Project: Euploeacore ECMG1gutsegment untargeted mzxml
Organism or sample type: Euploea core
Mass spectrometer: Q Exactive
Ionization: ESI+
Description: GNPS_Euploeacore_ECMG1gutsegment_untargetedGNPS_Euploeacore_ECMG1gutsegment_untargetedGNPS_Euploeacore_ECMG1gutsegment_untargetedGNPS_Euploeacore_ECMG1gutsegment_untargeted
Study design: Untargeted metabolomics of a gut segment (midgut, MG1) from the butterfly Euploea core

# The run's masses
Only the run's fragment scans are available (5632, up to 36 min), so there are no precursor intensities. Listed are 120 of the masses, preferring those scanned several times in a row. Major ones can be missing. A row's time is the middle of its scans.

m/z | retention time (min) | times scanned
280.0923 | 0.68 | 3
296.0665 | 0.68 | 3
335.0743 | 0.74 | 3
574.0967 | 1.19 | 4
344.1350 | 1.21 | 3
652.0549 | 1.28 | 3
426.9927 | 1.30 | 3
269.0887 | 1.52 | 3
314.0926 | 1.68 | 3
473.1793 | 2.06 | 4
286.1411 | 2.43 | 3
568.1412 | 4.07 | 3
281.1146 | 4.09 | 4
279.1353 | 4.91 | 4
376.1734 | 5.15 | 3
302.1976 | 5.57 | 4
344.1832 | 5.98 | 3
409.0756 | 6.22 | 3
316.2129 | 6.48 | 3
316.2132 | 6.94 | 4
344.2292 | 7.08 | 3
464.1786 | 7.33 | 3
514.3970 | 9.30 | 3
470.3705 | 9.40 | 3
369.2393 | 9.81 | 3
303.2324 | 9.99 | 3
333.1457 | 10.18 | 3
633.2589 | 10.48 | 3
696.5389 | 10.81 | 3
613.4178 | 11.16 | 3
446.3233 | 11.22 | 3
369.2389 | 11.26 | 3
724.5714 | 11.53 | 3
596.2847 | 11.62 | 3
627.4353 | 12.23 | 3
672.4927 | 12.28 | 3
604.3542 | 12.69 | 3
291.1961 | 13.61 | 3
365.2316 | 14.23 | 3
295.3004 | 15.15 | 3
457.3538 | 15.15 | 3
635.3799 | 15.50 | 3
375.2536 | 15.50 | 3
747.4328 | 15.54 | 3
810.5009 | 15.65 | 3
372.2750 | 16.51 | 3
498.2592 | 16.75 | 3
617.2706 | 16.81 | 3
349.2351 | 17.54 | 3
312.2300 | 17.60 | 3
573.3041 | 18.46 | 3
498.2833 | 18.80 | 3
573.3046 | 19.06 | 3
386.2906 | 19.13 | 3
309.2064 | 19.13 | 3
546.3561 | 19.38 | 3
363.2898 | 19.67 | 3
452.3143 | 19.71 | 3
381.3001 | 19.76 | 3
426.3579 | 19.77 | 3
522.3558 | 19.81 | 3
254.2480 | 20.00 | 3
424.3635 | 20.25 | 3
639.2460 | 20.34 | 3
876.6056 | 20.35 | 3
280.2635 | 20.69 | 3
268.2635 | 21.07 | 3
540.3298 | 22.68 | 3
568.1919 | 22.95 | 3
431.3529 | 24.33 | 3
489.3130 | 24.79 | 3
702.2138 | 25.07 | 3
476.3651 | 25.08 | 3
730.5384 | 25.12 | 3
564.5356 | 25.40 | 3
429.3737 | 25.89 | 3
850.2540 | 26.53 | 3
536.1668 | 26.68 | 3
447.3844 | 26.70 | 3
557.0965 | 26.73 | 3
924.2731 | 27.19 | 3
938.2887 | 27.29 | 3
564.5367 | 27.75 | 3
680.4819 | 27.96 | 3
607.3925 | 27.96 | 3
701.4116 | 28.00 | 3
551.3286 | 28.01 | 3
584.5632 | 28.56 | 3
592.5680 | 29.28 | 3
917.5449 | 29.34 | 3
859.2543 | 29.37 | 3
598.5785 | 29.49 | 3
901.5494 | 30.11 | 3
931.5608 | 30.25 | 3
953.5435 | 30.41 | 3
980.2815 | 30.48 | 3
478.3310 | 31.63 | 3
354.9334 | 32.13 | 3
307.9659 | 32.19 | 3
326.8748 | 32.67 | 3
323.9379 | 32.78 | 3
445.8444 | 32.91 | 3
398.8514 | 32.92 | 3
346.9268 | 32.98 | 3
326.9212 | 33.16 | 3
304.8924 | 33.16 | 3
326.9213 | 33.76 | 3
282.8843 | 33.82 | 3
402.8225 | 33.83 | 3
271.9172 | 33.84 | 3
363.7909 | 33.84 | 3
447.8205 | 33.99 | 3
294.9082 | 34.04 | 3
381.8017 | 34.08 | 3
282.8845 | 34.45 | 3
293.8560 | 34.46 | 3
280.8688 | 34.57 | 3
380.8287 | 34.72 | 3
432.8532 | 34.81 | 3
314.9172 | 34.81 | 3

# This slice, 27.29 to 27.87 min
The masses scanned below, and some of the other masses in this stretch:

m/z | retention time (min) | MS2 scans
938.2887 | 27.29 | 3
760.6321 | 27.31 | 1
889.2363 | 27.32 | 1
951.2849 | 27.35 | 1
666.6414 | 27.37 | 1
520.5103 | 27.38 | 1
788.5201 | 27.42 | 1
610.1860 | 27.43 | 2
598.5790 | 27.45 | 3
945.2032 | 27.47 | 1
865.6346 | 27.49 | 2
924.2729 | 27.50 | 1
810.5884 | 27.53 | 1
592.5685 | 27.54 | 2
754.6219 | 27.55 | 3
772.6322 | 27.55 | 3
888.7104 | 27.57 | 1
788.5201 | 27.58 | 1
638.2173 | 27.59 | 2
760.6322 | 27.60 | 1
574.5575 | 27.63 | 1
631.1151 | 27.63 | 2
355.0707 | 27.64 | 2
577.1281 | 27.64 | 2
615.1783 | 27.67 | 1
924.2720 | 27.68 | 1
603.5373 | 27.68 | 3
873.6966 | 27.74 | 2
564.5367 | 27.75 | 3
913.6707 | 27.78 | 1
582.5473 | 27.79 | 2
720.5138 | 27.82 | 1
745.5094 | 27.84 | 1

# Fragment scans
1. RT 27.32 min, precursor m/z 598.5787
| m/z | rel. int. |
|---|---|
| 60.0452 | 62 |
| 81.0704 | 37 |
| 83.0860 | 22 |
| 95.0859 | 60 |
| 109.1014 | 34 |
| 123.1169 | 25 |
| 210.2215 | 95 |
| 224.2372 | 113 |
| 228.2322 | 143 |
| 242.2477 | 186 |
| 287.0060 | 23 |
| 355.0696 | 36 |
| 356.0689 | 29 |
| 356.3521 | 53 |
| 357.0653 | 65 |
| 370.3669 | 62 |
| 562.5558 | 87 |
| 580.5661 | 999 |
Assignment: Likely formula C37H75NO4 ([M+H]+, ion C37H76NO4+). Estimated probability 0.98. Class: Sphingolipids.

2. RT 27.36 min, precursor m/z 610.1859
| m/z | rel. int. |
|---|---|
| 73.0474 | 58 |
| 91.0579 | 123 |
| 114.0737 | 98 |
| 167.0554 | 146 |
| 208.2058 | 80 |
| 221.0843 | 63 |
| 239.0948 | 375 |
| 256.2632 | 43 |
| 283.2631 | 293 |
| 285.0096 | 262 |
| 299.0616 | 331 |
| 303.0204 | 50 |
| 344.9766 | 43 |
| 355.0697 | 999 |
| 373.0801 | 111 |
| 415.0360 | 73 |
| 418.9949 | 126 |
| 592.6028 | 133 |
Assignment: Likely siloxane background ion. A better scan would help confirm this. Estimated probability 0.93.

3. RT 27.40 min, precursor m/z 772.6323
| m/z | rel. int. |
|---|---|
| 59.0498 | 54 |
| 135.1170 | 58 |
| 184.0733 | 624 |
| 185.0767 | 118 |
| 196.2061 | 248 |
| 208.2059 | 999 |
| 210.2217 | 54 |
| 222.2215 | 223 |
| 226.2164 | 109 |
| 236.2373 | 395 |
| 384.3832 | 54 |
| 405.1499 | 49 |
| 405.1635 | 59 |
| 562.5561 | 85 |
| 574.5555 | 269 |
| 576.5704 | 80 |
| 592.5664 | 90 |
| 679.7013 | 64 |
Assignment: Small ions: 135.1170 C10H15+, 59.0498 C3H7O+.

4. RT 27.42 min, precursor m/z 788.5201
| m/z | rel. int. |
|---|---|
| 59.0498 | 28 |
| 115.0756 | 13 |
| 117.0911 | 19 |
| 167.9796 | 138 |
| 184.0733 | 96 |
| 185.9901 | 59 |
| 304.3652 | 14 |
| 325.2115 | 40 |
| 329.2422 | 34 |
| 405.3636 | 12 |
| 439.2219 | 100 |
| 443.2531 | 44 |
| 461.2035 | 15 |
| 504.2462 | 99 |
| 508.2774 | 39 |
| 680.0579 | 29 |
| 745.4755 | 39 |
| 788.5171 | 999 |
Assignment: Ion formula probably C43H76NNaO8P+. Estimated probability 0.56.

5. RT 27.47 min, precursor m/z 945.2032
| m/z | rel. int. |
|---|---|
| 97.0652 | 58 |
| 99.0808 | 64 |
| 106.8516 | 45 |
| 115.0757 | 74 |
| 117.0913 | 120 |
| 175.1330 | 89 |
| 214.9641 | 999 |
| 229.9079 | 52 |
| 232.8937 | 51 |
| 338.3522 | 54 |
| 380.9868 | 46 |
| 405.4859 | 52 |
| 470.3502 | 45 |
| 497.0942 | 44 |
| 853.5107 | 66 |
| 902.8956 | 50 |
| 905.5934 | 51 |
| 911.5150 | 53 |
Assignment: Small ions: 117.0913 C6H13O2+, 115.0757 C6H11O2+, 99.0808 C6H11O+, 97.0652 C6H9O+.

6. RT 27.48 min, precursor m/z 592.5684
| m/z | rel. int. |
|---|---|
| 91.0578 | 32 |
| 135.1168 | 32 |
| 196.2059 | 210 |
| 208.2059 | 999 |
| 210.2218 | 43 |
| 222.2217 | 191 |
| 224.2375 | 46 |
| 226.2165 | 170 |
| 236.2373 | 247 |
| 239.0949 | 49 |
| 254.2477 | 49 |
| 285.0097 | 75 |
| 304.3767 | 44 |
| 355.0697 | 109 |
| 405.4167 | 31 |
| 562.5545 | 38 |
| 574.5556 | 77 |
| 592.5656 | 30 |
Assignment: Likely formula C38H73NO3 ([M+H]+, ion C38H74NO3+). Estimated probability 0.96. Class: Sphingolipids.

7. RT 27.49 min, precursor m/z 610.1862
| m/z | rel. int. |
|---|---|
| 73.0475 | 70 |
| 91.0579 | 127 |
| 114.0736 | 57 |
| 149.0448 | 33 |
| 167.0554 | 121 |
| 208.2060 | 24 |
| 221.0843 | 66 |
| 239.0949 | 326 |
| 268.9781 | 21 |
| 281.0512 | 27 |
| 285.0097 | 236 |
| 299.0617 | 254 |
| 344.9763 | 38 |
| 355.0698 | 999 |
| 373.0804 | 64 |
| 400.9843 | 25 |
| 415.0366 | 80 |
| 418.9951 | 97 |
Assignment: Likely siloxane background ion. Estimated probability 0.95.

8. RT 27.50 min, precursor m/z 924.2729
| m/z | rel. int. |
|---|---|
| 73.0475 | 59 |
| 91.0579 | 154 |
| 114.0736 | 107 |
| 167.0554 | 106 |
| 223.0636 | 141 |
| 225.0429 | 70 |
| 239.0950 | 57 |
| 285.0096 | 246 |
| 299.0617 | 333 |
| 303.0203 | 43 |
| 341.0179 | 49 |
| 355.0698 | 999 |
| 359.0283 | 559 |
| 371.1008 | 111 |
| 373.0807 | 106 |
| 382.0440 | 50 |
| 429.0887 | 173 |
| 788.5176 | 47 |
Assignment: Likely siloxane background ion. Estimated probability 0.95.

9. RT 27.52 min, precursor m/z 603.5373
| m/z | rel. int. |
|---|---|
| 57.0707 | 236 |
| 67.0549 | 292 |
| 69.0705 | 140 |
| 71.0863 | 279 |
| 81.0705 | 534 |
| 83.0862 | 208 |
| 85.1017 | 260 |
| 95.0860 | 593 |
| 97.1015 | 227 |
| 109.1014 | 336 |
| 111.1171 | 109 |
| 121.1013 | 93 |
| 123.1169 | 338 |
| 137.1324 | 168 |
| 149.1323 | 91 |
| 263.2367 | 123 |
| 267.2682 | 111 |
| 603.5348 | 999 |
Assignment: Likely formula C39H72O5 ([M+H-H2O]+, ion C39H71O4+). Estimated probability 0.85. Class: Glycerolipids.

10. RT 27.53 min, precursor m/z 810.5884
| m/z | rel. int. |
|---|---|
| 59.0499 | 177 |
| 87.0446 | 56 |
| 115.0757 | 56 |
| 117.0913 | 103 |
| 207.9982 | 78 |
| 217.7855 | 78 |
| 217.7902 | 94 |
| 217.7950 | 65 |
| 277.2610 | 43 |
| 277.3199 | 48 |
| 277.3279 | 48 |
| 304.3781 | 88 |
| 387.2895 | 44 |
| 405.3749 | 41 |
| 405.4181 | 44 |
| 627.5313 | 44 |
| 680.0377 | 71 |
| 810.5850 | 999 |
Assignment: Small ions: 117.0913 C6H13O2+, 115.0757 C6H11O2+, 87.0446 C4H7O2+, 59.0499 C3H7O+.

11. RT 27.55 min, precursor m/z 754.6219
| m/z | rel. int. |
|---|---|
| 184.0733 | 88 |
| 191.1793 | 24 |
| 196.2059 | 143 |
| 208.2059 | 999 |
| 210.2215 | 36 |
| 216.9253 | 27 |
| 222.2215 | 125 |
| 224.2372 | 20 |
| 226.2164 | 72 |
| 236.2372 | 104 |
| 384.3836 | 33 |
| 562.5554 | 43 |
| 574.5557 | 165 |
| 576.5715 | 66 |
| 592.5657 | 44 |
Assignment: Tentatively the lipid HexCer 38:2;O2 (C44H83NO8, [M+H]+). Estimated probability 0.54.

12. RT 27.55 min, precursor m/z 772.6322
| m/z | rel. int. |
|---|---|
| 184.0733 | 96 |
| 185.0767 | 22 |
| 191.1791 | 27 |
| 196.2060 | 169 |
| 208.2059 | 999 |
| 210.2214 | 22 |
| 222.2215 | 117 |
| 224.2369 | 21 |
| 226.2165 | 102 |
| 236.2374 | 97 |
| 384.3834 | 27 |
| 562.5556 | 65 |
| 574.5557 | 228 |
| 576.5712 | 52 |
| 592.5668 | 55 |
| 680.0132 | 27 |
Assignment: Tentatively the lipid HexCer 38:1;O3 (C44H85NO9, [M+H]+). Estimated probability 0.55.

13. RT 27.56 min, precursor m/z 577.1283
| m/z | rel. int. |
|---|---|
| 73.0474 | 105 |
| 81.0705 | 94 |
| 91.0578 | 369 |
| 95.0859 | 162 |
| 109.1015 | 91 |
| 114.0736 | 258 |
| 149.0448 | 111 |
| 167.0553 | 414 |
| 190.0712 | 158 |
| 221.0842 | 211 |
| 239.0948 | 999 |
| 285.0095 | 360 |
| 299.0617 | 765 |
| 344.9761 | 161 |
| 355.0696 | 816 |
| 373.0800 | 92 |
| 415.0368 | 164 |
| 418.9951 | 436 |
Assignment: Likely siloxane background ion. Estimated probability 0.95.

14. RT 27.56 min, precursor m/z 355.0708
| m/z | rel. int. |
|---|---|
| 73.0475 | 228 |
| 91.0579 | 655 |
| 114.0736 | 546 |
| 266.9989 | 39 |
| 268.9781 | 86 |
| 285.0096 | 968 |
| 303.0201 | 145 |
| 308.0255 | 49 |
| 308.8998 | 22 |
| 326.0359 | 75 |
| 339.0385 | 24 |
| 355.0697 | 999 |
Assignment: Likely siloxane background ion. Estimated probability 0.95.

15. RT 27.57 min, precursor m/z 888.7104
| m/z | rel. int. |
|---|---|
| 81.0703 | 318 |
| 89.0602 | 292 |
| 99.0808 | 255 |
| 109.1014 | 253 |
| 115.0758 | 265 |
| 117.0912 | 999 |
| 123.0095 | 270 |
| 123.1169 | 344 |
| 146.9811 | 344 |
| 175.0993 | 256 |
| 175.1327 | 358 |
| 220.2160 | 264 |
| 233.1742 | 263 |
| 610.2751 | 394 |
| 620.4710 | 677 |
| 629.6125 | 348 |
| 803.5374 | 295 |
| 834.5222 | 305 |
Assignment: Ion formula probably C57H94NO6+. Estimated probability 0.62.

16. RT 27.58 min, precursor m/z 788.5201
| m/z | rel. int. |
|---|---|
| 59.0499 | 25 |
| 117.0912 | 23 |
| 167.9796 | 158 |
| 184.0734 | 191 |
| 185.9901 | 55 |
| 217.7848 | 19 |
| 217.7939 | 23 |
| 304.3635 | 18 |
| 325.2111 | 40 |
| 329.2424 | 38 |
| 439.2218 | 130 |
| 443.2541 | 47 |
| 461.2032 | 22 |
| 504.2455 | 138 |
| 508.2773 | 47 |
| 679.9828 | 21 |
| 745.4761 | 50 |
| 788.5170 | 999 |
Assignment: Ion formula probably C43H76NNaO8P+. Estimated probability 0.56.

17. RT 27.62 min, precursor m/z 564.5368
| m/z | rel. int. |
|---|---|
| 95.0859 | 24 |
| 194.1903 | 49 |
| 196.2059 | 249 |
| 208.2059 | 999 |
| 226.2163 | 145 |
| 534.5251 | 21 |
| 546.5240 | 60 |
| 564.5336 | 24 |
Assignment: Likely formula C36H69NO3 ([M+H]+, ion C36H70NO3+). Estimated probability 0.97. Class: Sphingolipids.

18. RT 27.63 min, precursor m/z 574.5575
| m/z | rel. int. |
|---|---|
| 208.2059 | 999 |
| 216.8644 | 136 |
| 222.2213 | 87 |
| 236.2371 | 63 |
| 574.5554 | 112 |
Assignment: Ion formula probably C38H72NO2+. Estimated probability 0.79. Class: Sphingolipids.

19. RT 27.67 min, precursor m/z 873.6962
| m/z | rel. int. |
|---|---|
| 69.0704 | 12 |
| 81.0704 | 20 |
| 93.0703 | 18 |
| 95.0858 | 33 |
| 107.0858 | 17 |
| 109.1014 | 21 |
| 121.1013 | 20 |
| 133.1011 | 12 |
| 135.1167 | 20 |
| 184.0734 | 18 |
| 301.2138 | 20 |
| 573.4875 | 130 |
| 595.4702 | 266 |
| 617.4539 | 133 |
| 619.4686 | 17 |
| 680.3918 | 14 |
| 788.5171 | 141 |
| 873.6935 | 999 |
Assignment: Likely formula C55H94O6 ([M+Na]+, ion C55H94NaO6+). Estimated probability 0.95. Class: Glycerolipids.

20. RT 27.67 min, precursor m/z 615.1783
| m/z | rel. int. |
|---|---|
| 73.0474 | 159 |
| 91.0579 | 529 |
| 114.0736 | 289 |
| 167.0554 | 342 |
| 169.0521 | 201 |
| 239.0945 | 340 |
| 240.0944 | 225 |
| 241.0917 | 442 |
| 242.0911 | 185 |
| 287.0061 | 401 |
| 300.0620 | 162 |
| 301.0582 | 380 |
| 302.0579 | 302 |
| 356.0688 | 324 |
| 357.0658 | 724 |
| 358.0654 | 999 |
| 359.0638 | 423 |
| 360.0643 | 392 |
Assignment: Unassigned.

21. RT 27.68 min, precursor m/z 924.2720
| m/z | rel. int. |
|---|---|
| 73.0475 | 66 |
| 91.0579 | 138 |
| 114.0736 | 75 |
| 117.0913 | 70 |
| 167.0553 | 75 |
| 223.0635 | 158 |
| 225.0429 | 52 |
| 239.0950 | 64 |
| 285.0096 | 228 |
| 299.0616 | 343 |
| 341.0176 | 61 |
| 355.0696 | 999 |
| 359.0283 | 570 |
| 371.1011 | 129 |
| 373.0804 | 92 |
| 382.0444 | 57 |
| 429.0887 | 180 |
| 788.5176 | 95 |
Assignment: Likely siloxane background ion. Estimated probability 0.95.

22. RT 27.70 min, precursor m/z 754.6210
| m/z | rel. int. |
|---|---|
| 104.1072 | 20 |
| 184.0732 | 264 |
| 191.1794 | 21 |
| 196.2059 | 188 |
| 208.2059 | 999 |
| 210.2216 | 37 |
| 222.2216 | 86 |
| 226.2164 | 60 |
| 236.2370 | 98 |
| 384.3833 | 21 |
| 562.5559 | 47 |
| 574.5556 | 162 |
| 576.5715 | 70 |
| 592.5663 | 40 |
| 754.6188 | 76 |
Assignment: Appears at about the same time as scan 12, and the two masses fit one molecule, C44H85NO9, as [M+H]+ there and [M+H-H2O]+ here. Going by this scan only: Losses from the precursor: C6H12O6 to 574.5556. Tentatively the lipid HexCer 38:2;O2 (C44H83NO8, [M+H]+). Estimated probability 0.54.

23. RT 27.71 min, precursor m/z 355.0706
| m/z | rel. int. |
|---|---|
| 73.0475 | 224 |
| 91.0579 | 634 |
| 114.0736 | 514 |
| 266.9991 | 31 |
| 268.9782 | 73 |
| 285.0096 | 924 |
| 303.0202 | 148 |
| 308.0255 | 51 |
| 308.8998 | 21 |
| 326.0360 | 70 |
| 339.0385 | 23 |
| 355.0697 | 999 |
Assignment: Likely siloxane background ion. Estimated probability 0.95.

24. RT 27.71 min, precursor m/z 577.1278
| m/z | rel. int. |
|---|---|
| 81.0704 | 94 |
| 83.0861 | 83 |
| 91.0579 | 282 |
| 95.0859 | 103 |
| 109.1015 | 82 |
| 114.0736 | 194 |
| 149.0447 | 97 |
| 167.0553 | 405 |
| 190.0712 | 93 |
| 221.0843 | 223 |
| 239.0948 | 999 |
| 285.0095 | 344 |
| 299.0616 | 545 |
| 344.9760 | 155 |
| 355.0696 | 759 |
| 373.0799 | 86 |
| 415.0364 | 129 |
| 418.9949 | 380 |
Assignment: Likely siloxane background ion. Estimated probability 0.95.

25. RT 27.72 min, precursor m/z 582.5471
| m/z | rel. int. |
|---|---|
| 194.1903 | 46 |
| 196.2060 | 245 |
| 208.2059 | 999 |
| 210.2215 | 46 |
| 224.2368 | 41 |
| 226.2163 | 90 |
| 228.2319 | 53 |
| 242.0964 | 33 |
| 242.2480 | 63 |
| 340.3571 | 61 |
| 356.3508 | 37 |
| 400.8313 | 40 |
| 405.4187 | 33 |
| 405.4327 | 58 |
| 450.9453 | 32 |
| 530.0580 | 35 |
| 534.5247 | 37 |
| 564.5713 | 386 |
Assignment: Likely formula C36H71NO4 ([M+H]+, ion C36H72NO4+). Estimated probability 0.91.

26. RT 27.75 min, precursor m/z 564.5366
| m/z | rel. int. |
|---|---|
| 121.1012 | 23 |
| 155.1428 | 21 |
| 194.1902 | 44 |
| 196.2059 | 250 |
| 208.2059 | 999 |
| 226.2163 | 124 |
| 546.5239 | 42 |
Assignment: Likely formula C36H69NO3 ([M+H]+, ion C36H70NO3+). Estimated probability 0.95. Class: Sphingolipids.

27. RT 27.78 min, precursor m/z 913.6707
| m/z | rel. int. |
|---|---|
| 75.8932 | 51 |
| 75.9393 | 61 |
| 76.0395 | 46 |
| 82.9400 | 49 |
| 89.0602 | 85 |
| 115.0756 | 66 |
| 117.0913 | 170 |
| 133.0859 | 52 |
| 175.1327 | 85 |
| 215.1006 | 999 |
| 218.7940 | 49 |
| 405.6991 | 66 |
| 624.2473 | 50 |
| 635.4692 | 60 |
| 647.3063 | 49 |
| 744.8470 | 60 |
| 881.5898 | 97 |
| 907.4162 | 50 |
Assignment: Ion formula C57H94KO6+; adduct and structure open. Another ion of the same compound would help confirm this. Much of the strong signal is not assigned to this ion.

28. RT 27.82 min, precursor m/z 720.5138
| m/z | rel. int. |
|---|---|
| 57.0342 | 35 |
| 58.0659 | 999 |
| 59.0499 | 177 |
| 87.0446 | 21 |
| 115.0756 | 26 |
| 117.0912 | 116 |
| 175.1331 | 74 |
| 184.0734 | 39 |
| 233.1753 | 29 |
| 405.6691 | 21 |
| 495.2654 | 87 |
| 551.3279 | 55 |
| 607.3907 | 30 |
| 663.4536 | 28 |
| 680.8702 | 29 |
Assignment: Small ions: 117.0912 C6H13O2+, 59.0499 C3H7O+, 58.0659 C3H8N+.

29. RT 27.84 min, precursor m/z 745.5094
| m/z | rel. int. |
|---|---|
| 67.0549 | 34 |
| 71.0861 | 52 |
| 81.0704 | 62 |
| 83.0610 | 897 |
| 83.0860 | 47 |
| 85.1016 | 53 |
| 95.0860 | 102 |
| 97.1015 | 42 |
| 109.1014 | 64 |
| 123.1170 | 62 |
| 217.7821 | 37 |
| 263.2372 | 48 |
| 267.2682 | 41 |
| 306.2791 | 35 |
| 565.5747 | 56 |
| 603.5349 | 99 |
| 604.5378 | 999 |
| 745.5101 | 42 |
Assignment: Small ions: 123.1170 C9H15+, 109.1014 C8H13+, 95.0860 C7H11+, 83.0610 C4H7N2+, 81.0704 C6H9+.

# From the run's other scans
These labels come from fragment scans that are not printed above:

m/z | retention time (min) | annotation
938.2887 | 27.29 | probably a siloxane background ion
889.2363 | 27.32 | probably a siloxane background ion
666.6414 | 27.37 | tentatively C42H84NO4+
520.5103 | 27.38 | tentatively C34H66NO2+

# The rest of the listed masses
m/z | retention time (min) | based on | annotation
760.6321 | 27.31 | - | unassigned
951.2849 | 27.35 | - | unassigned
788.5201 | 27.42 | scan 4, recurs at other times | tentatively C43H76NNaO8P+ (perhaps background, or a peak's tail)
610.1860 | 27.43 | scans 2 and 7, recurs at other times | probably a siloxane background ion (perhaps background, or a peak's tail)
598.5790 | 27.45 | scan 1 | probably C37H75NO4 [M+H]+
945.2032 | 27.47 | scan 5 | unassigned
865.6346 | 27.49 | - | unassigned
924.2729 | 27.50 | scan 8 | probably a siloxane background ion
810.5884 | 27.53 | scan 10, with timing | probably [M+K]+ of the molecule that gives 772.6322 (tentatively HexCer 38:1;O3)
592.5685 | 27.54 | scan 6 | probably C38H73NO3 [M+H]+
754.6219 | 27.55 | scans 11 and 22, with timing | tentatively HexCer 38:2;O2, C44H83NO8 [M+H]+, though it may just be [M+H-H2O]+ of the molecule that gives 772.6322 (tentatively HexCer 38:1;O3)
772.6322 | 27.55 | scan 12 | tentatively HexCer 38:1;O3, C44H85NO9 [M+H]+
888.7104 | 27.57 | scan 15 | tentatively C57H94NO6+
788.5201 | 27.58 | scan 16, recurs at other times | tentatively C43H76NNaO8P+ (perhaps background, or a peak's tail)
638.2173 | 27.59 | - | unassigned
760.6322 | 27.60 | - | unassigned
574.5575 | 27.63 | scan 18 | tentatively C38H72NO2+
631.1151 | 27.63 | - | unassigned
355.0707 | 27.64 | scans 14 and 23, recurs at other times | probably a siloxane background ion (perhaps background, or a peak's tail)
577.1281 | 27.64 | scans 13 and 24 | probably a siloxane background ion
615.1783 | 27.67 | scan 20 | unassigned
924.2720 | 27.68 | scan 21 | probably a siloxane background ion
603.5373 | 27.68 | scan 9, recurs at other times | probably C39H72O5 [M+H-H2O]+ (perhaps background, or a peak's tail)
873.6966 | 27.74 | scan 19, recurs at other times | probably C55H94O6 [M+Na]+ (perhaps background, or a peak's tail)
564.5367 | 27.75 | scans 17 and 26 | probably C36H69NO3 [M+H]+
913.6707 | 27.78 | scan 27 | probably C57H94KO6+ (the spectrum may be mixed)
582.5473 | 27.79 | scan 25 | probably C36H71NO4 [M+H]+
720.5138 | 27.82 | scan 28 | unassigned
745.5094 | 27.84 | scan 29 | unassigned

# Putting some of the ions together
- At 27.55 min, 2 masses probably come from one molecule, tentatively HexCer 38:1;O3 (C44H85NO9): 772.6322 [M+H]+ and 810.5884 [M+K]+.